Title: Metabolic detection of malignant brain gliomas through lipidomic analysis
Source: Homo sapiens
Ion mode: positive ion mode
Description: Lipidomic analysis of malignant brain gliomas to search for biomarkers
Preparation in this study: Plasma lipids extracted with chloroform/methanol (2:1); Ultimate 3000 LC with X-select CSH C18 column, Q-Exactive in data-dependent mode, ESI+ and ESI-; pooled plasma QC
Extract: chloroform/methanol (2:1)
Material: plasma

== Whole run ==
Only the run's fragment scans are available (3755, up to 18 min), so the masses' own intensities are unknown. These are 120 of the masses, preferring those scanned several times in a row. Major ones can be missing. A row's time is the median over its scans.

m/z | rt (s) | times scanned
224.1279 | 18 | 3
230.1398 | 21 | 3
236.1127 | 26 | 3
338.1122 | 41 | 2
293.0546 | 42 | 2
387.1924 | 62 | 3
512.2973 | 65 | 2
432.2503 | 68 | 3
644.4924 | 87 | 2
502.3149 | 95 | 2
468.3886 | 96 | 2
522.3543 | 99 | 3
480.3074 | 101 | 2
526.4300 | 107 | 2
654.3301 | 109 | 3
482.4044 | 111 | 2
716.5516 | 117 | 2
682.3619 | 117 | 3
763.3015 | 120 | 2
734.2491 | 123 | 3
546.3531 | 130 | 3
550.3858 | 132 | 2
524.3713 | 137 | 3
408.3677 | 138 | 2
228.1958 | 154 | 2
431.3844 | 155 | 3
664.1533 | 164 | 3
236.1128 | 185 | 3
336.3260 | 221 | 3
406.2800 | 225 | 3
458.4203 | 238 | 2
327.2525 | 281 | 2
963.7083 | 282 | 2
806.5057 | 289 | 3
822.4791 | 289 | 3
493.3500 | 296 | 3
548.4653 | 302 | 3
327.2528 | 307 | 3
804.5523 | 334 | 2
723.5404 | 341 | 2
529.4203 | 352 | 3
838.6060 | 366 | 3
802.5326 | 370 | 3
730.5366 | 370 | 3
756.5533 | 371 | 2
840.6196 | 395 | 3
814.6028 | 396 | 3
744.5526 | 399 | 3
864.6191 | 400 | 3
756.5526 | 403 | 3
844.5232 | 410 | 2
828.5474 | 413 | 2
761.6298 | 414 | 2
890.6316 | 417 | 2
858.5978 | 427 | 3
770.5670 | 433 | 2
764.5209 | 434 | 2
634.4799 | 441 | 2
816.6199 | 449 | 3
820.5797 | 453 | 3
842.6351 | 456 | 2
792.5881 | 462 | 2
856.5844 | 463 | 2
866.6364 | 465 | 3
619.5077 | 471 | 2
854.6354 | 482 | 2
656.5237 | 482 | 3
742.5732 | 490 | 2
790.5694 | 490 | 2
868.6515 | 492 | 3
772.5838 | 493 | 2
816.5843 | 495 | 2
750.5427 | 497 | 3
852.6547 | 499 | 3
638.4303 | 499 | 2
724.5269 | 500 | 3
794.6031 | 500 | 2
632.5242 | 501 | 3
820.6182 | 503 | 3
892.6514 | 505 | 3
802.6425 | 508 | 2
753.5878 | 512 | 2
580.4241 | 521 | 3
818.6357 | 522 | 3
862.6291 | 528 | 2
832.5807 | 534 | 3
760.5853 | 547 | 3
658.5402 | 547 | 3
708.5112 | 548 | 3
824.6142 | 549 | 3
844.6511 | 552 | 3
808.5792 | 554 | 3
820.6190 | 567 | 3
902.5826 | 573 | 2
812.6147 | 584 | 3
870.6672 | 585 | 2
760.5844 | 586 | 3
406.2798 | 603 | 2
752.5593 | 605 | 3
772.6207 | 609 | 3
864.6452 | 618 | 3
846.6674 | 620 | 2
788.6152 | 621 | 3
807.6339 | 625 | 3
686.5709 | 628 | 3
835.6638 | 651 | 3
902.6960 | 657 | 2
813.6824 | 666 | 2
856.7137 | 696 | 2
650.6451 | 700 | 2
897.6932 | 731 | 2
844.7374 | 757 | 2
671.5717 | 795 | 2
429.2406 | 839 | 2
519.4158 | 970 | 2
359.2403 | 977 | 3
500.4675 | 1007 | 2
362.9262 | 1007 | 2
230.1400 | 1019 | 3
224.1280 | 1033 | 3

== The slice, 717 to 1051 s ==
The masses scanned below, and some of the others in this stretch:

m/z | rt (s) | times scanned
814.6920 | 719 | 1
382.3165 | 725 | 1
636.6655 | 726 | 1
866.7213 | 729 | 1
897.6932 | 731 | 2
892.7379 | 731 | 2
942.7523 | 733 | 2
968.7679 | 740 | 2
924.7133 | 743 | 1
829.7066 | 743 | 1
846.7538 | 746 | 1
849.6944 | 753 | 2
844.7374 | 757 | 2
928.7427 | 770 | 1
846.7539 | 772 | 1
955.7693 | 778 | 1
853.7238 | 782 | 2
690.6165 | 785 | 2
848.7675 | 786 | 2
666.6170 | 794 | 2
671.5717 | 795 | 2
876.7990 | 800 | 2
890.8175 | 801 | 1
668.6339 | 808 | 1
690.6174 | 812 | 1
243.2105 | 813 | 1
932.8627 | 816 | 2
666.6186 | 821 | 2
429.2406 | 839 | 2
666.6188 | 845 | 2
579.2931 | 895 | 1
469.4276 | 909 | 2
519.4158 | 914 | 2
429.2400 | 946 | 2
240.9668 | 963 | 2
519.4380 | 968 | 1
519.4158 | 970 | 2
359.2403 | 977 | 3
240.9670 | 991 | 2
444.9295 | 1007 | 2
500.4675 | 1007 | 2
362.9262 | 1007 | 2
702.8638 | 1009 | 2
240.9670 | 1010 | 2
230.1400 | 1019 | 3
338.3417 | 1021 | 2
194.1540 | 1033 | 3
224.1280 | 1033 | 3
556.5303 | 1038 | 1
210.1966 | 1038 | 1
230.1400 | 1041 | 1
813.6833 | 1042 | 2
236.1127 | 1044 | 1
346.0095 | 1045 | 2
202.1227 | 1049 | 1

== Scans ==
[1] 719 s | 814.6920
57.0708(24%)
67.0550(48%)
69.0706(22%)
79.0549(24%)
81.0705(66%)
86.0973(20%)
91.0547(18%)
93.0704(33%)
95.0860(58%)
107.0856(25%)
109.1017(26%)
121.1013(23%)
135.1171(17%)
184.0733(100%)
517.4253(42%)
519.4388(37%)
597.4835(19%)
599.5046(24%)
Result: The ion is best explained as C51H92NO6+.
Fragment ions: 57.0708: C4H9+ | 67.0550: C5H7+ | 69.0706: C5H9+ | 79.0549: C6H7+ | 81.0705: C6H9+ | 86.0973: C5H12N+ | 91.0547: C7H7+ | 93.0704: C7H9+ | 95.0860: C7H11+ | 107.0856: C8H11+ | 109.1017: C8H13+ | 121.1013: C9H13+ | 135.1171: C10H15+ | 517.4253: C33H57O4+ | 599.5046: C39H67O4+

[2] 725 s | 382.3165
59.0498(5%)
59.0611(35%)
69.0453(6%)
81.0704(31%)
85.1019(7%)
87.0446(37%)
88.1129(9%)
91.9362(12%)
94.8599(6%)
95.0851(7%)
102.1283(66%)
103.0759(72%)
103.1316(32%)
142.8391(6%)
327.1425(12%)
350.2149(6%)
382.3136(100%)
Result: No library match. Formula candidates: C20H40N5O2+ 0.32. By mass alone: 102.1283 C6H16N+, 95.0851 C7H11+, 88.1129 C5H14N+, 87.0446 C4H7O2+, 85.1019 C6H13+, 81.0704 C6H9+, 69.0453 C3H5N2+, 59.0611 C2H7N2+, 59.0498 C3H7O+.

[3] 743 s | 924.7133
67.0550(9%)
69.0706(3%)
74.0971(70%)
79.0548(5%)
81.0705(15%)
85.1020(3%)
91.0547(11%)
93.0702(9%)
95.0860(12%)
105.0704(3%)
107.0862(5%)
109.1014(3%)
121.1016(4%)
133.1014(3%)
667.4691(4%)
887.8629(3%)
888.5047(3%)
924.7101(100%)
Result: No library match. No formula scored well. By mass alone: 121.1016 C9H13+, 107.0862 C8H11+, 95.0860 C7H11+, 93.0702 C7H9+, 91.0547 C7H7+, 81.0705 C6H9+, 79.0548 C6H7+, 74.0971 C4H12N+, 67.0550 C5H7+. Possible markers: 91.0547 (benzyl or tropylium).

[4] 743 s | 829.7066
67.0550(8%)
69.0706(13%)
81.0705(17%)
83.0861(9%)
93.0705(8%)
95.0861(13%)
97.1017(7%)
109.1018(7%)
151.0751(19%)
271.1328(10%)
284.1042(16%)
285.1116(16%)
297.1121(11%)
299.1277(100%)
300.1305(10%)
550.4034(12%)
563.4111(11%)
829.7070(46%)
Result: Ion formula probably C56H93O4+. Estimated probability 0.70.
Fragment ions: 67.0550: C5H7+ | 69.0706: C5H9+ | 81.0705: C6H9+ | 83.0861: C6H11+ | 93.0705: C7H9+ | 95.0861: C7H11+ | 97.1017: C7H13+ | 109.1018: C8H13+ | 151.0751: C9H11O2+ | 271.1328: C17H19O3+ | 284.1042: C17H16O4+• | 285.1116: C17H17O4+ | 297.1121: C18H17O4+ | 299.1277: C18H19O4+ | 550.4034: C36H54O4+• | 563.4111: C37H55O4+ | 829.7070: C56H93O4+ (precursor)

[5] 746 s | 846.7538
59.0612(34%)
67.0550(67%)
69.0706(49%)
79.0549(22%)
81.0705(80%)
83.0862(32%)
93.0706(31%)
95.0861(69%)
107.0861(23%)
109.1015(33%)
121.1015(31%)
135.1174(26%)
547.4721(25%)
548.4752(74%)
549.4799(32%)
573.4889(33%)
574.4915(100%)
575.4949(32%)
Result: Ion formula C53H100NO6+; adduct and structure open. Estimated probability 0.91. Likely class: Glycerolipids.
Fragment ions: 67.0550: C5H7+ | 69.0706: C5H9+ | 79.0549: C6H7+ | 81.0705: C6H9+ | 83.0862: C6H11+ | 93.0706: C7H9+ | 95.0861: C7H11+ | 107.0861: C8H11+ | 109.1015: C8H13+ | 121.1015: C9H13+ | 135.1174: C10H15+ | 547.4721: C35H63O4+ | 573.4889: C37H65O4+

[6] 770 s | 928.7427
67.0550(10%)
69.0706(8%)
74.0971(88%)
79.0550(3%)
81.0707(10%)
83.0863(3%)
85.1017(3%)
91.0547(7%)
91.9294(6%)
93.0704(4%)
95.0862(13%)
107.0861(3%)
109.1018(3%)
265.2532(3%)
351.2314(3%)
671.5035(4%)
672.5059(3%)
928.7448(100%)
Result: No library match. No formula scored well. By mass alone: 95.0862 C7H11+, 91.0547 C7H7+, 81.0707 C6H9+, 74.0971 C4H12N+, 69.0706 C5H9+, 67.0550 C5H7+.

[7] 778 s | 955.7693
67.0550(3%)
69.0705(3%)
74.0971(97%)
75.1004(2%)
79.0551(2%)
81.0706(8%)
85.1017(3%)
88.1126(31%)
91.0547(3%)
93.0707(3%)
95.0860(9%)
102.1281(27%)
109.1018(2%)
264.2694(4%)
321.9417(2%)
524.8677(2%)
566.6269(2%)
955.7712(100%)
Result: Ion formula probably C61H104NaO6+. Some main peaks are unassigned, so the spectrum may be mixed.

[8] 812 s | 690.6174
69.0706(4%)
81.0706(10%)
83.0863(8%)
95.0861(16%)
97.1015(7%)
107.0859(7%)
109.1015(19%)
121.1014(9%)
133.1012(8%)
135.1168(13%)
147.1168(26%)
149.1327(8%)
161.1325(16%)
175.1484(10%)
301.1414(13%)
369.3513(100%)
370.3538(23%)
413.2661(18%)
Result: Ion formula probably C45H81NNaO2+. This ion alone may not settle the call. Estimated probability 0.90.
Fragment ions: 81.0706: C6H9+ | 83.0863: C6H11+ | 95.0861: C7H11+ | 97.1015: C7H13+ | 107.0859: C8H11+ | 109.1015: C8H13+ | 121.1014: C9H13+ | 133.1012: C10H13+ | 135.1168: C10H15+ | 147.1168: C11H15+ | 149.1327: C11H17+ | 161.1325: C12H17+ | 175.1484: C13H19+

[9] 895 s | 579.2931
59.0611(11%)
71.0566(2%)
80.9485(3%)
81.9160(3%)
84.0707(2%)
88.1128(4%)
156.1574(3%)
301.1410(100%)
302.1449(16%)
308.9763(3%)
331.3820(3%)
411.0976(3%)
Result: Ion formula probably C32H44NaO8+. This scan alone may not settle the call. Estimated probability 0.88.
Fragment ions: 301.1410: C16H22NaO4+

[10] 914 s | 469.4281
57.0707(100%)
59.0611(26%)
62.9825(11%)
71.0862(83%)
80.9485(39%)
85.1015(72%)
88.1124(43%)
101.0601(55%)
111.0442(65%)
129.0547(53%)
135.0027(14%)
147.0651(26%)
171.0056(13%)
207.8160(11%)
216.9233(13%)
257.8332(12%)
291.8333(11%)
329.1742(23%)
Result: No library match. No formula scored well. By mass alone: 88.1124 C5H14N+, 85.1015 C6H13+, 71.0862 C5H11+, 59.0611 C2H7N2+, 57.0707 C4H9+.

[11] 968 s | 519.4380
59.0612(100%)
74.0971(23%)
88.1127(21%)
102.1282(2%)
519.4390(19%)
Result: Ion formula C31H60NaO4+; adduct and structure open. This ion alone may not settle the call. Some main peaks are unassigned, so the spectrum may be mixed.

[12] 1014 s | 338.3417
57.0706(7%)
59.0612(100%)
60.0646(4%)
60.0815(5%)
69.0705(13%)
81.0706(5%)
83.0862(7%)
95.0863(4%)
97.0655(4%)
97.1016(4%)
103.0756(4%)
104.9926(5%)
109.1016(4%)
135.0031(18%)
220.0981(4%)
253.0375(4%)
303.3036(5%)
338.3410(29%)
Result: Ion formula probably C22H44NO+. This spectrum alone may not be enough to confirm it. Some main peaks are unassigned, so the spectrum may be mixed.

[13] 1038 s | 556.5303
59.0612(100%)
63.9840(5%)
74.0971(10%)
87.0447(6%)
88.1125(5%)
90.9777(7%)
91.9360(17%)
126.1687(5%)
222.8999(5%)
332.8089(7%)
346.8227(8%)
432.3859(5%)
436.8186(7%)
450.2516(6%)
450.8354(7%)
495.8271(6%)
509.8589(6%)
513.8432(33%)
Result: Ion formula probably C34H70NO4+. This spectrum alone may not be enough to confirm it. Some main peaks are unassigned, so the spectrum may be mixed.

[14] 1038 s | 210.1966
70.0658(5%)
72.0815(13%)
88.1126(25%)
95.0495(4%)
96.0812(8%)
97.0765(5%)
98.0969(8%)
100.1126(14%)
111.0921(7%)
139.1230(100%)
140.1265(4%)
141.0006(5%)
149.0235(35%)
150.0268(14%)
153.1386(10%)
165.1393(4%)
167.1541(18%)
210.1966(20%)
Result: Ion formula probably C12H24N3+. Estimated probability 0.57.
Fragment ions: 70.0658: C4H8N+ | 72.0815: C4H10N+ | 88.1126: C5H14N+ | 96.0812: C6H10N+ | 97.0765: C5H9N2+ | 98.0969: C6H12N+ | 100.1126: C6H14N+ | 111.0921: C6H11N2+ | 139.1230: C8H15N2+ | 153.1386: C9H17N2+ | 167.1541: C10H19N2+ | 210.1966: C12H24N3+ (precursor)

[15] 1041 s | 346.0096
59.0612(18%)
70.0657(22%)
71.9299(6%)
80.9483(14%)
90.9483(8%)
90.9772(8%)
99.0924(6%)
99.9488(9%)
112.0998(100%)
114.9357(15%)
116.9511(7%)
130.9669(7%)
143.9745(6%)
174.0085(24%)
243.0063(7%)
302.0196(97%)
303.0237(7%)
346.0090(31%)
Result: Reads as iron adduct ion (FeC10H14N2O8+). Estimated probability 0.72.

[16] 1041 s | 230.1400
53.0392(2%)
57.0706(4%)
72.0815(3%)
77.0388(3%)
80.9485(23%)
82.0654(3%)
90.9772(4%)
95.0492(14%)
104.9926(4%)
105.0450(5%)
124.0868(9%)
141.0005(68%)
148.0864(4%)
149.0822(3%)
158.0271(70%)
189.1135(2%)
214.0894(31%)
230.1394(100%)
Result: Ion formula probably C12H16N5+. This spectrum alone may not be enough to confirm it. Some main peaks are unassigned, so the spectrum may be mixed.

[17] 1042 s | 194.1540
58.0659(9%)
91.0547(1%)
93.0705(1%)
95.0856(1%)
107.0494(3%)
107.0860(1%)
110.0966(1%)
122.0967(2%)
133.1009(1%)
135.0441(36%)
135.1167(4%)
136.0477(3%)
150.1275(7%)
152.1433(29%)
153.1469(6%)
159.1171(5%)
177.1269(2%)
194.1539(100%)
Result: Ion formula probably C12H20NO+. Estimated probability 0.70.
Fragment ions: 58.0659: C3H8N+ | 107.0494: C7H7O+ | 122.0967: C8H12N+ | 135.1167: C10H15+ | 150.1275: C10H16N+ | 152.1433: C10H18N+ | 159.1171: C12H15+ | 177.1269: C12H17O+ | 194.1539: C12H20NO+ (precursor)

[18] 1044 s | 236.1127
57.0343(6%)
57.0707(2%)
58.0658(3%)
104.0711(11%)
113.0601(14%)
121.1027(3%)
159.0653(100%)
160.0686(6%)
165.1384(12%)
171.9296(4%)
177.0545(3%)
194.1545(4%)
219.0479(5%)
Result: Likely triacetin, CC(=O)OCC(COC(C)=O)OC(C)=O or a close isomer (C9H14O6, [M+NH4]+). Estimated probability 0.83.
Fragment ions: 57.0343: C3H5O+ | 113.0601: C6H9O2+ | 159.0653: C7H11O4+
Ranked candidates for C9H14O6 [M+NH4]+: triacetin, CC(=O)OCC(COC(C)=O)OC(C)=O: 41% | 1,1-diacetyloxypropan-2-yl acetate, CC(=O)OC(C)C(OC(C)=O)OC(C)=O: 4% | other: 55%

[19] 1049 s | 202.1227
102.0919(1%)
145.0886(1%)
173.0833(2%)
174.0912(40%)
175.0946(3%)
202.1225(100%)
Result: Tentatively 6-ethoxy-2,4-dimethylquinoline, CCOc1ccc2nc(C)cc(C)c2c1 (C13H15NO, [M+H]+). Estimated probability 0.66.
Fragment ions: 174.0912: C11H12NO+ | 202.1225: C13H16NO+ (precursor)
Ranked candidates for C13H15NO [M+H]+: 6-ethoxy-2,4-dimethylquinoline, CCOc1ccc2nc(C)cc(C)c2c1: 66% | other: 34%

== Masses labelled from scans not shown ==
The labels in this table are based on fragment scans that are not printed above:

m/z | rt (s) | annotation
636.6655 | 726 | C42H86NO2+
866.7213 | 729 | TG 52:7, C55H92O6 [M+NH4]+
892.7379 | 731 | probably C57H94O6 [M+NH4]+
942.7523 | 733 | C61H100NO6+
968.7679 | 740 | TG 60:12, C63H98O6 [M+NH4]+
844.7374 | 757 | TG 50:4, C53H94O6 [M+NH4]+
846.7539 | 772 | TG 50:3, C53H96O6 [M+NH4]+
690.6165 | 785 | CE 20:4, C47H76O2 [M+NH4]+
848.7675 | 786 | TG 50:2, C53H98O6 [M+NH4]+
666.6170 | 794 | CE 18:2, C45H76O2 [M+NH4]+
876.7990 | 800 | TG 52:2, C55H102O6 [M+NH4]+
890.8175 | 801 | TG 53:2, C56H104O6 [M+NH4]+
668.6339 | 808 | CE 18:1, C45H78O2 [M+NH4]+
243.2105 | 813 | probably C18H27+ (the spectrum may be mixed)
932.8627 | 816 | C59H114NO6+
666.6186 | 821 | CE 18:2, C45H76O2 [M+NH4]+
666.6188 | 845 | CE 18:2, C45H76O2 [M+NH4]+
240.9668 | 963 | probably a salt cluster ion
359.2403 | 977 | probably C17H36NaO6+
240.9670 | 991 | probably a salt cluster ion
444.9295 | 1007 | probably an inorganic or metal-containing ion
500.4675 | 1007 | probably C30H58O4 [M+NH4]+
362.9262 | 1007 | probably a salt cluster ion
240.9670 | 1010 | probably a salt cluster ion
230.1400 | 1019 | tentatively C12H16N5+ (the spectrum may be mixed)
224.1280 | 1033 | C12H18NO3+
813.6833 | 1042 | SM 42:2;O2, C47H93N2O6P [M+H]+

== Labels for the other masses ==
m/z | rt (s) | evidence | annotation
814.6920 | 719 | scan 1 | C51H92NO6+
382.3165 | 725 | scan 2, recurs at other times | unassigned (perhaps background, or a peak's tail)
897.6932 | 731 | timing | probably [M+Na]+ of the molecule that gives 892.7379 (C57H94O6)
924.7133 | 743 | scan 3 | unassigned
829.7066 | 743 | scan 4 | tentatively C56H93O4+
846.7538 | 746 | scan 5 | C53H100NO6+
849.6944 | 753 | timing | probably [M+Na]+ of the molecule that gives 844.7374 (TG 50:4)
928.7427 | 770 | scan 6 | unassigned
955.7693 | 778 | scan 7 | tentatively C61H104NaO6+ (the spectrum may be mixed)
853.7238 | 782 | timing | probably [M+Na]+ of the molecule that gives 848.7675 (TG 50:2)
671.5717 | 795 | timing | probably [M+Na]+ of the molecule that gives 666.6170 (CE 18:2)
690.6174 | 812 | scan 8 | tentatively C45H81NNaO2+
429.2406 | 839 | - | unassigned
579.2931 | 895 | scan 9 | tentatively C32H44NaO8+
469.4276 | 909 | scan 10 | unassigned
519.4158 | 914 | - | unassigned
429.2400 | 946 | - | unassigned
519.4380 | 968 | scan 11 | probably C31H60NaO4+ (the spectrum may be mixed)
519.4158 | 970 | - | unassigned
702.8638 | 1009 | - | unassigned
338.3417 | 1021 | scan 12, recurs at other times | tentatively C22H44NO+ (the spectrum may be mixed) (perhaps background, or a peak's tail)
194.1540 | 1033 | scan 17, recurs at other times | tentatively C12H20NO+ (perhaps background, or a peak's tail)
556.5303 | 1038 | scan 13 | tentatively C34H70NO4+ (the spectrum may be mixed)
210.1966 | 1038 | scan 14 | tentatively C12H24N3+
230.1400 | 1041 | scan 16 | tentatively C12H16N5+ (the spectrum may be mixed)
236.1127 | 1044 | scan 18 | likely triacetin or an isomer, C9H14O6 [M+NH4]+
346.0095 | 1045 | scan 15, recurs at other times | probably an iron adduct ion (perhaps background, or a peak's tail)
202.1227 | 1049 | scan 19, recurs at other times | tentatively 6-ethoxy-2,4-dimethylquinoline, C13H15NO [M+H]+ (perhaps background, or a peak's tail)

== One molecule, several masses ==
- At 731 s, 2 masses probably come from one molecule, C57H94O6: 892.7379 [M+NH4]+ and 897.6932 [M+Na]+.
- At 757 s, 2 masses probably come from one molecule, TG 50:4 (C53H94O6): 844.7374 [M+NH4]+ and 849.6944 [M+Na]+.
- At 786 s, 2 masses probably come from one molecule, TG 50:2 (C53H98O6): 848.7675 [M+NH4]+ and 853.7238 [M+Na]+.
- At 794 s, 2 masses probably come from one molecule, CE 18:2 (C45H76O2): 666.6170 [M+NH4]+ and 671.5717 [M+Na]+.